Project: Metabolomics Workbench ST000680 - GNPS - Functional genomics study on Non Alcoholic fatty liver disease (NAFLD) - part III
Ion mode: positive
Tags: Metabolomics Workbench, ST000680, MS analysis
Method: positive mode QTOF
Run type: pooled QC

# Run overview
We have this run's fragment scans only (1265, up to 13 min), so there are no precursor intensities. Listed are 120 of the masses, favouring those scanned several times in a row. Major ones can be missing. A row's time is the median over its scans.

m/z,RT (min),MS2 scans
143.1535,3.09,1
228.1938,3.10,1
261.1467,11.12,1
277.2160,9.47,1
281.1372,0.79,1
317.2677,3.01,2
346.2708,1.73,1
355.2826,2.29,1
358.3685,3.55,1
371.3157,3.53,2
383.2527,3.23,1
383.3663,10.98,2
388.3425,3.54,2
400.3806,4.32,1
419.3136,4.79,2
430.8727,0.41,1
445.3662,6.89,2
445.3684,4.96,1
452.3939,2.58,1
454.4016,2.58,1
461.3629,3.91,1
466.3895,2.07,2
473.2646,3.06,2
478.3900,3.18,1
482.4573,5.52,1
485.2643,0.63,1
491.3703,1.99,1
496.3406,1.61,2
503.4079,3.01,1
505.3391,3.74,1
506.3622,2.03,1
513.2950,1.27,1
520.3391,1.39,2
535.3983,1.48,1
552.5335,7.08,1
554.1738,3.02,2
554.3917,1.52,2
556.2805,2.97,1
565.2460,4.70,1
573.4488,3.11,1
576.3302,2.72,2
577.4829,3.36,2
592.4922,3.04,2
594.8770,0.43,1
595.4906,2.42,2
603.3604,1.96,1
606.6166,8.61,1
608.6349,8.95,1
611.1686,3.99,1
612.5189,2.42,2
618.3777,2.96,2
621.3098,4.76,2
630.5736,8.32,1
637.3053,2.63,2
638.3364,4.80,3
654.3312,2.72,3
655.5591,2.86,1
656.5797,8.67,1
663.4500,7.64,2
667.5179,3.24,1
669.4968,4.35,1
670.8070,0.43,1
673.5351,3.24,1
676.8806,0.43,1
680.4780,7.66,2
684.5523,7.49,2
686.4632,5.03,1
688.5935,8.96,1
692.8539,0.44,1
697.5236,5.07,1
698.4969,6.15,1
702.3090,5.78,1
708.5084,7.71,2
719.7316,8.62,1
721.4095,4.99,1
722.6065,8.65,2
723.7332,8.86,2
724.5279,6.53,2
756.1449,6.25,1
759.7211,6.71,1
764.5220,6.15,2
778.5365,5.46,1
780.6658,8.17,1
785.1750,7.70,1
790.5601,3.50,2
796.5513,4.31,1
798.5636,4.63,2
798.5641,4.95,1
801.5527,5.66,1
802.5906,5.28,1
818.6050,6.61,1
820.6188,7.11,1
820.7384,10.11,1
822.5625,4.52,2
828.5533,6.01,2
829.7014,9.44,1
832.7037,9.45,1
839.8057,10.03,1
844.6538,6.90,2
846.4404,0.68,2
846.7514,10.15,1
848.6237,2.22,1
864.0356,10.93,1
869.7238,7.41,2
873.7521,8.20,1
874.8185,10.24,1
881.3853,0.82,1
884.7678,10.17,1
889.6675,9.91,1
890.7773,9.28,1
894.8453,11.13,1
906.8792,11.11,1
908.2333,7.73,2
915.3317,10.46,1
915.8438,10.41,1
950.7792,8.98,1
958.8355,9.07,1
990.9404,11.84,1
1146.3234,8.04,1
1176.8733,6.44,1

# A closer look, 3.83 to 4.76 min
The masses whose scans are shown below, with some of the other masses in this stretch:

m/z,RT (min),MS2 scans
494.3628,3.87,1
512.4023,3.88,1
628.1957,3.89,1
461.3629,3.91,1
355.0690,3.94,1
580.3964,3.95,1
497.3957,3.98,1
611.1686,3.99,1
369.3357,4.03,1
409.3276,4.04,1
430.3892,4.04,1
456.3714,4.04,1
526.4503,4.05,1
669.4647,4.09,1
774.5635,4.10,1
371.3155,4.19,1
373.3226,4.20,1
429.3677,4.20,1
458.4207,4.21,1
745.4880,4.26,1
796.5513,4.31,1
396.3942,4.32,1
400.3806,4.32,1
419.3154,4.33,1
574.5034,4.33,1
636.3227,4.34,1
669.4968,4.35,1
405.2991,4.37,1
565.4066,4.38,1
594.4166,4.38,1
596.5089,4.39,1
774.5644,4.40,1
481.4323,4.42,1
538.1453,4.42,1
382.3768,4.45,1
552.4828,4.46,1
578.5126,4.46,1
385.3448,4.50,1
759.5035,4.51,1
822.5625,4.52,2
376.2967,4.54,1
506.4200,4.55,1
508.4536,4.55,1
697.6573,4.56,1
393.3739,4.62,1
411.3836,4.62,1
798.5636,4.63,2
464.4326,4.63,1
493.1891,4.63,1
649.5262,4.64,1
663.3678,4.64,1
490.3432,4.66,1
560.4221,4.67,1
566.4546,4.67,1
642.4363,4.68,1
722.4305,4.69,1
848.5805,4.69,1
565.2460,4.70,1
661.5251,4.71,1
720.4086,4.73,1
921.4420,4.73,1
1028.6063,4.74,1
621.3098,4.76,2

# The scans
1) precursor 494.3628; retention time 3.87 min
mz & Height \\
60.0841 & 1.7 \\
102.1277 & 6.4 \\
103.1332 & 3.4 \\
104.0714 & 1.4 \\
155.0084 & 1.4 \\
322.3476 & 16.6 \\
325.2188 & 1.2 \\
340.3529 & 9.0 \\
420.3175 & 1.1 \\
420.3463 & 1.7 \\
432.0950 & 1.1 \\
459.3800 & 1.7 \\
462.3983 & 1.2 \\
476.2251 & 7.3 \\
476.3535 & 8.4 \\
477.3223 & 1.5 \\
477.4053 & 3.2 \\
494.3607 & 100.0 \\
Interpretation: Precursor loses H2O to 476.3535. Fragments with one fitting formula: 104.0714 C4H10NO2+, 102.1277 C6H16N+.

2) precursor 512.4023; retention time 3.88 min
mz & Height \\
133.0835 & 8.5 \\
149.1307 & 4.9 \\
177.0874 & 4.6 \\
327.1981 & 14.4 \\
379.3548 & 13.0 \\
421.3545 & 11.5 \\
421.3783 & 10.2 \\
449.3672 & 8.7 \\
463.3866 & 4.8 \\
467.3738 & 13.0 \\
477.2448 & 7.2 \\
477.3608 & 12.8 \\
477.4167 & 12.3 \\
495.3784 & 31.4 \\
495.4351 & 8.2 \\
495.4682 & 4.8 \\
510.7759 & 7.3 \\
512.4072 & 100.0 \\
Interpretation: Precursor loses NH3 to 495.3784.

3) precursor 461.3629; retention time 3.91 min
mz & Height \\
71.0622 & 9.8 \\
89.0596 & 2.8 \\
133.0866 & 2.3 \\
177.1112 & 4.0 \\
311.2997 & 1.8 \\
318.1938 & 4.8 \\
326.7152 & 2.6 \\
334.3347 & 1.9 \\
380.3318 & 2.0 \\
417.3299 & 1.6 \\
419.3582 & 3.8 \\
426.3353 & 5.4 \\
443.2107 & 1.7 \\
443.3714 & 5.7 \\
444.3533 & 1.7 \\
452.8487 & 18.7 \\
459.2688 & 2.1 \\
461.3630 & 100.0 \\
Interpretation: Fragments with one fitting formula: 133.0866 C6H13O3+, 89.0596 C4H9O2+.

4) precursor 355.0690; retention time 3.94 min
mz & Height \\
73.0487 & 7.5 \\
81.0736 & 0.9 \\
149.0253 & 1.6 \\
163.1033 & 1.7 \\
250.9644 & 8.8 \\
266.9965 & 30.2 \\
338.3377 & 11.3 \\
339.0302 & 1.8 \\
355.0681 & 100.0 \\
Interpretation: Likely siloxane background ion. Estimated probability 0.95.

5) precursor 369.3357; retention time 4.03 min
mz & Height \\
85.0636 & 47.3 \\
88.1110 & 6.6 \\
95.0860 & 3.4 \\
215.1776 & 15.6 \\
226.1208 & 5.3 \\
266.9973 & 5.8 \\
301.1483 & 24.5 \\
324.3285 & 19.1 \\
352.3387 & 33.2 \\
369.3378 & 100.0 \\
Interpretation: Ion formula probably C23H45O3+.

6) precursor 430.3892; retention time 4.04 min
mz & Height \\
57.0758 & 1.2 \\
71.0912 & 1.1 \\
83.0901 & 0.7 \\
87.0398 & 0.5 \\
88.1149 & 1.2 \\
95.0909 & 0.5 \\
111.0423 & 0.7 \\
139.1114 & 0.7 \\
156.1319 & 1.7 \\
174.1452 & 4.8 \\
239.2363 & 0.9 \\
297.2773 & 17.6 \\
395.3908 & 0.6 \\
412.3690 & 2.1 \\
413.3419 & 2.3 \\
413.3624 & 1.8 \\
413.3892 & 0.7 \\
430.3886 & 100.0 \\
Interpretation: Precursor loses NH3 to 413.3624. Tentative formulas, best first: C25H52NO4+, score 0.45.

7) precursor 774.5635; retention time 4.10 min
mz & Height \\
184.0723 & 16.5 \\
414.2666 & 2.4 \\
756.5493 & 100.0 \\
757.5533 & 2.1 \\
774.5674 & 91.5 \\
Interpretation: Likely formula C42H80NO9P ([M+H]+, ion C42H81NO9P+). Estimated probability 0.78. Likely class: Glycerophospholipids.
Peak assignments:
  m/z 184.0723 C5H15NO4P+
  m/z 756.5493 C42H79NO8P+ loss of H2O
  m/z 774.5674 precursor

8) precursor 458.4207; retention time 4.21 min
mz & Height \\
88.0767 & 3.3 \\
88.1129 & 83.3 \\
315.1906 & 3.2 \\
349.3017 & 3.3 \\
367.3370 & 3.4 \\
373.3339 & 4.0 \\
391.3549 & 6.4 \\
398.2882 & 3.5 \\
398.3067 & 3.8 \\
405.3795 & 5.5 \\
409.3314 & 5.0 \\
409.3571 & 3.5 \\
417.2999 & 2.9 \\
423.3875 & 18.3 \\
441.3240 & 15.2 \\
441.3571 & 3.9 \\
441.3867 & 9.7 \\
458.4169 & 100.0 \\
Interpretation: Fragments with one fitting formula: 88.1129 C5H14N+. Tentative formulas, best first: C27H56NO4+, score 0.30.

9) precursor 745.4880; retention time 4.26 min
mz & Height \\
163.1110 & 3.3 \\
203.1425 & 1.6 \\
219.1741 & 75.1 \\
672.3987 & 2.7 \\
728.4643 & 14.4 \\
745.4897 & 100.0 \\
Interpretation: [M+NH4]+ of C44H61N3O6; best candidate, uncertain: CC(C)(C)c1cc(Cn2c(=O)n(Cc3cc(C(C)(C)C)c(O)c(C(C)(C)C)c3)c(=O)n(Cc3cc(C(C)(C)C)c(O)c(C(C)(C)C)c3)c2=O)ccc1O. Estimated probability 0.67. Likely class: Benzene and substituted derivatives.
Peak assignments:
  m/z 163.1110 C11H15O+
  m/z 219.1741 C15H23O+
  m/z 728.4643 C44H62N3O6+ loss of NH3
  m/z 745.4897 precursor
Possible structures for C44H61N3O6 [M+NH4]+ (probability):
  CC(C)(C)c1cc(Cn2c(=O)n(Cc3cc(C(C)(C)C)c(O)c(C(C)(C)C)c3)c(=O)n(Cc3cc(C(C)(C)C)c(O)c(C(C)(C)C)c3)c2=O)ccc1O (67%)
  other (33%)

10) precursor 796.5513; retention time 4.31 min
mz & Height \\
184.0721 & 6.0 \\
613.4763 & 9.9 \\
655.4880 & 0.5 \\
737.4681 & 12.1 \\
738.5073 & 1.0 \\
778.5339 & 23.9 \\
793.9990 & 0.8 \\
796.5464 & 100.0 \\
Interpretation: Ion formula probably C44H79NO9P+. Estimated probability 0.58.
Peak assignments:
  m/z 184.0721 C5H15NO4P+
  m/z 738.5073 C41H73NO8P+ loss of C3H6O
  m/z 778.5339 C44H77NO8P+ loss of H2O
  m/z 796.5464 precursor

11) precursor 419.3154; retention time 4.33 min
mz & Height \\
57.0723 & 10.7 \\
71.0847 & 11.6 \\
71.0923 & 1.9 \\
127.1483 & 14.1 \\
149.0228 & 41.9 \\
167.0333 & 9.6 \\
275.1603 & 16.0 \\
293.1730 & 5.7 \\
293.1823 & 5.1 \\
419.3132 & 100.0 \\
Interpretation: Tentatively Diisononyl phthalate, CC(C)CCCCCCOC(=O)c1ccccc1C(=O)OCCCCCCC(C)C or a related isomer (C26H42O4, [M+H]+). Estimated probability 0.64. Likely class: Benzene and substituted derivatives.
Peak assignments:
  m/z 71.0847 C5H11+
  m/z 127.1483 C9H19+
  m/z 149.0228 C8H5O3+
  m/z 167.0333 C8H7O4+
  m/z 293.1730 C17H25O4+
  m/z 419.3132 precursor

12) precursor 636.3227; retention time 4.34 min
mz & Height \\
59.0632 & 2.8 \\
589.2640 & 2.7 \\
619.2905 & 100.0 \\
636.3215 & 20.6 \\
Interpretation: Not annotated.

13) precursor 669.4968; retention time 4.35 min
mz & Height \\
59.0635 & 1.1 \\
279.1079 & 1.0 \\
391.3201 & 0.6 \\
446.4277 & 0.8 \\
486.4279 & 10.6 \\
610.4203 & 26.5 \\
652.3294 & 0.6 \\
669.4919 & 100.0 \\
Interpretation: Tentatively the lipid SM 30:1;O2 (C35H71N2O6P, [M+Na]+). Estimated probability 0.52.
Peak assignments:
  m/z 610.4203 C32H62NNaO6P+ loss of C3H9N
  m/z 669.4919 precursor

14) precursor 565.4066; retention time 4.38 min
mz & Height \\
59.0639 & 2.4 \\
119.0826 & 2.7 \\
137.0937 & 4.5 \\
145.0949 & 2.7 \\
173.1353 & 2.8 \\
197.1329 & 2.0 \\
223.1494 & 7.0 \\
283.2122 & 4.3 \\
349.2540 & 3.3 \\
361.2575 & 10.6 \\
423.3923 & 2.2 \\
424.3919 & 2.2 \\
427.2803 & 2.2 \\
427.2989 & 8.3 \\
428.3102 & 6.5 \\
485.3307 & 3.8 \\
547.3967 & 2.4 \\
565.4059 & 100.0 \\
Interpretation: Precursor loses H2O to 547.3967.

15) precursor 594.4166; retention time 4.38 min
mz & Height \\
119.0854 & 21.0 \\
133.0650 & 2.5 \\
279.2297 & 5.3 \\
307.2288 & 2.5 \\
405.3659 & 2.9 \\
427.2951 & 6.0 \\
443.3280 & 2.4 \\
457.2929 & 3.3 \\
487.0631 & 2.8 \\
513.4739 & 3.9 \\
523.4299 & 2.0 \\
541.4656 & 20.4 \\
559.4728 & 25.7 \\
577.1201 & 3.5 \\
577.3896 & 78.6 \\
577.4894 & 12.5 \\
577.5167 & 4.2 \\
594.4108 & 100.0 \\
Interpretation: Precursor loses NH3 to 577.3896. Fragments with one fitting formula: 119.0854 C9H11+.

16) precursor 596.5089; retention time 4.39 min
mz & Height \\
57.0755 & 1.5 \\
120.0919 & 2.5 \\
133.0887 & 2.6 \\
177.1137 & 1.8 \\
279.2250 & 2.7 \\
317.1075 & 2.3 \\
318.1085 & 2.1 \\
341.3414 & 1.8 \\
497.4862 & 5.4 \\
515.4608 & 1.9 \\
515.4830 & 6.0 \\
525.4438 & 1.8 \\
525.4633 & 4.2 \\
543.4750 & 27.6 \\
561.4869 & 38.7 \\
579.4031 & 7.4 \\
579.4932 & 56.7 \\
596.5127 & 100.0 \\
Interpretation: Ion formula probably C32H70NO8+. This spectrum alone may not be enough to confirm it.

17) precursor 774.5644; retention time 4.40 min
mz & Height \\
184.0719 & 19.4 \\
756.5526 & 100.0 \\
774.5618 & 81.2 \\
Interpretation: Likely the lipid PC 34:2;O (C42H80NO9P, [M+H]+). Estimated probability 0.75.
Peak assignments:
  m/z 756.5526 C42H79NO8P+ loss of H2O
  m/z 774.5618 precursor

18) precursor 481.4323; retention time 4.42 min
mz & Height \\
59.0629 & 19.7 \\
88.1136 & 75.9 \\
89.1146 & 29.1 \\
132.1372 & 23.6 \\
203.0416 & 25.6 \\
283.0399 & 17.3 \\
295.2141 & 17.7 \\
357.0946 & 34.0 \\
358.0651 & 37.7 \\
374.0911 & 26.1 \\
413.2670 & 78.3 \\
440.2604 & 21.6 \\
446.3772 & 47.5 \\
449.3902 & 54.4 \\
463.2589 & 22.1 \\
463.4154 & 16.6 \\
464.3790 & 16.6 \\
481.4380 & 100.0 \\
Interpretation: Fragments with one fitting formula: 132.1372 C7H18NO+.

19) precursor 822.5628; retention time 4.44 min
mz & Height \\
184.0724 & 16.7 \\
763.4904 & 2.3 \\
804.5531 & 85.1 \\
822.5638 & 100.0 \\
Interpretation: Likely the lipid PC 38:6;O (C46H80NO9P, [M+H]+). Estimated probability 0.83.
Peak assignments:
  m/z 184.0724 C5H15NO4P+
  m/z 804.5531 C46H79NO8P+ loss of H2O
  m/z 822.5638 precursor

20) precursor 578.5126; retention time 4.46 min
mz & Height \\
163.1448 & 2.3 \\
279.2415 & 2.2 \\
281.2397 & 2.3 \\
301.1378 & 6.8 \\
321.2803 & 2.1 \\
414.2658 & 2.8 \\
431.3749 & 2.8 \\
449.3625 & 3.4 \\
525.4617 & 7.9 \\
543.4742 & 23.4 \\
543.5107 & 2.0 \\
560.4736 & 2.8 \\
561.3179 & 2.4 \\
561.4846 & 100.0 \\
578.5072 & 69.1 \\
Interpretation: Precursor loses NH3 to 561.4846, H2O + NH3 to 543.4742.

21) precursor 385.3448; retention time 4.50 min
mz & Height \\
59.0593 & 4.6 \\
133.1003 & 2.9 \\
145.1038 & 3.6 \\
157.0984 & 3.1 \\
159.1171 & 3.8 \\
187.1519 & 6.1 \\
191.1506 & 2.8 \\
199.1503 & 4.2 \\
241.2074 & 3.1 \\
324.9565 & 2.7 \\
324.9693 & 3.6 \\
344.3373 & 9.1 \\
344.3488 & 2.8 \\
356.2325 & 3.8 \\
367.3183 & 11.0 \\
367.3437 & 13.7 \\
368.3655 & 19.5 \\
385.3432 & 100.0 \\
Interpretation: Fragments with one fitting formula: 159.1171 C12H15+, 59.0593 C2H7N2+.

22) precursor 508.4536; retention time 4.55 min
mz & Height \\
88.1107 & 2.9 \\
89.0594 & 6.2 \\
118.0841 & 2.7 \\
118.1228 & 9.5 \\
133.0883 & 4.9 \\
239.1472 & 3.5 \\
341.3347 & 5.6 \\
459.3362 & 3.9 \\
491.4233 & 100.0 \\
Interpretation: Fragments with one fitting formula: 118.1228 C6H16NO+, 89.0594 C4H9O2+. Tentative formulas, best first: C35H58NO+, score 0.30.

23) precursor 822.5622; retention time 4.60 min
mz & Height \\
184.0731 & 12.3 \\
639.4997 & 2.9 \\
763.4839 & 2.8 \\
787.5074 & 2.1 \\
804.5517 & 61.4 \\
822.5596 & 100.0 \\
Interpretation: Likely the lipid PC 38:6;O (C46H80NO9P, [M+H]+). Estimated probability 0.83.
Peak assignments:
  m/z 184.0731 C5H15NO4P+
  m/z 804.5517 C46H79NO8P+ loss of H2O
  m/z 822.5596 precursor

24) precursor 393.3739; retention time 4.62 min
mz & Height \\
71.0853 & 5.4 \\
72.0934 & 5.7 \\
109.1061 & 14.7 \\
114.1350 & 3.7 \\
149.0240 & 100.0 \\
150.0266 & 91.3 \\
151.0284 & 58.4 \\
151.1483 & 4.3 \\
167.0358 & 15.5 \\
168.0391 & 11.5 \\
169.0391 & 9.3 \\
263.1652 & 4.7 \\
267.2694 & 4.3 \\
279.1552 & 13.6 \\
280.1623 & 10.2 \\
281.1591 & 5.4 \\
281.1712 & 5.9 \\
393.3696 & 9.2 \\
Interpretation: Fragments with one fitting formula: 168.0391 C6H6N3O3+, 71.0853 C5H11+.

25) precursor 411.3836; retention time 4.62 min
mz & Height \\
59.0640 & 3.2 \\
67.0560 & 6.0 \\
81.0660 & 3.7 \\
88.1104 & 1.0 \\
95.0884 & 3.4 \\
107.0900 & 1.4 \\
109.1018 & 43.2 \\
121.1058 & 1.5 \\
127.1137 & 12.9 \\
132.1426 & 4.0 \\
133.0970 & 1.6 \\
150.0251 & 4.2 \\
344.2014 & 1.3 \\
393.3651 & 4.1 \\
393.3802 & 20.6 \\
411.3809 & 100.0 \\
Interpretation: Ion formula probably C26H51O3+. This ion alone may not settle the call. Estimated probability 0.89.
Peak assignments:
  m/z 109.1018 C8H13+
  m/z 411.3809 precursor

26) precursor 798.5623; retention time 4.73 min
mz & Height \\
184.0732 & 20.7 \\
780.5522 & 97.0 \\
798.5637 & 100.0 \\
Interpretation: Tentatively the lipid PC 36:4;O (C44H80NO9P, [M+H]+). Estimated probability 0.59.
Peak assignments:
  m/z 184.0732 C5H15NO4P+
  m/z 780.5522 C44H79NO8P+ loss of H2O
  m/z 798.5637 precursor

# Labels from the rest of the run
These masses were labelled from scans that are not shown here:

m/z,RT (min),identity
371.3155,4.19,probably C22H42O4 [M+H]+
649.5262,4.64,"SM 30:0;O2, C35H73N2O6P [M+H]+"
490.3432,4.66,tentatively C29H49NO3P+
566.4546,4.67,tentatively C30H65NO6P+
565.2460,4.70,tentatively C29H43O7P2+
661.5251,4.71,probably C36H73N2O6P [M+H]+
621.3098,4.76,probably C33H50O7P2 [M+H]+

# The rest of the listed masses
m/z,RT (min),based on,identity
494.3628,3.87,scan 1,unassigned
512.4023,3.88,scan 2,unassigned
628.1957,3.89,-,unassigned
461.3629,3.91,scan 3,unassigned
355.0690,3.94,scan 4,probably a siloxane background ion
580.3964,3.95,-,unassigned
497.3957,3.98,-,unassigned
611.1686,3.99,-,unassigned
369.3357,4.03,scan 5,tentatively C23H45O3+
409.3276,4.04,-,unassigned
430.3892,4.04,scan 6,unassigned
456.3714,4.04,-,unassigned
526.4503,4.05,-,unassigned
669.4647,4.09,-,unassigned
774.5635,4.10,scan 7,probably C42H80NO9P [M+H]+
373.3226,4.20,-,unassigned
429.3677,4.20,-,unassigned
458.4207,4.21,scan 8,unassigned
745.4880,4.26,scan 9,"tentatively CC(C)(C)c1cc(Cn2c(=O)n(Cc3cc(C(C)(C)C)c(O)c(C(C)(C)C)c3)c(=O)n(Cc3cc(C(C)(C)C)c(O)c(C(C)(C)C)c3)c2=O)ccc1O, C44H61N3O6 [M+NH4]+, usually a lab contaminant"
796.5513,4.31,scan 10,tentatively C44H79NO9P+
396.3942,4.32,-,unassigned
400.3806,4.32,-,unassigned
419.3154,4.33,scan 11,"tentatively Diisononyl phthalate or an isomer, C26H42O4 [M+H]+, usually a lab contaminant"
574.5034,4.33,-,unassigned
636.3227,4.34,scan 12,unassigned
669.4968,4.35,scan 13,"tentatively SM 30:1;O2, C35H71N2O6P [M+Na]+"
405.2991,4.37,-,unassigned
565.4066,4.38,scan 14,unassigned
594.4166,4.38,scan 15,unassigned
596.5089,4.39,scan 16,tentatively C32H70NO8+
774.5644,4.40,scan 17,"likely PC 34:2;O, C42H80NO9P [M+H]+"
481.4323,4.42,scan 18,unassigned
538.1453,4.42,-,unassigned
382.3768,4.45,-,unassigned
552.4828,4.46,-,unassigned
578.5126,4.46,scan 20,unassigned
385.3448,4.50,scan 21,unassigned
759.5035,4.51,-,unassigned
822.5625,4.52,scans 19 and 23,"likely PC 38:6;O, C46H80NO9P [M+H]+"
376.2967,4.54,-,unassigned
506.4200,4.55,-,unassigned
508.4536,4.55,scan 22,unassigned
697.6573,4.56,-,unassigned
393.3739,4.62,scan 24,unassigned
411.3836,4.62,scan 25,tentatively C26H51O3+
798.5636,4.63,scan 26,"tentatively PC 36:4;O, C44H80NO9P [M+H]+"
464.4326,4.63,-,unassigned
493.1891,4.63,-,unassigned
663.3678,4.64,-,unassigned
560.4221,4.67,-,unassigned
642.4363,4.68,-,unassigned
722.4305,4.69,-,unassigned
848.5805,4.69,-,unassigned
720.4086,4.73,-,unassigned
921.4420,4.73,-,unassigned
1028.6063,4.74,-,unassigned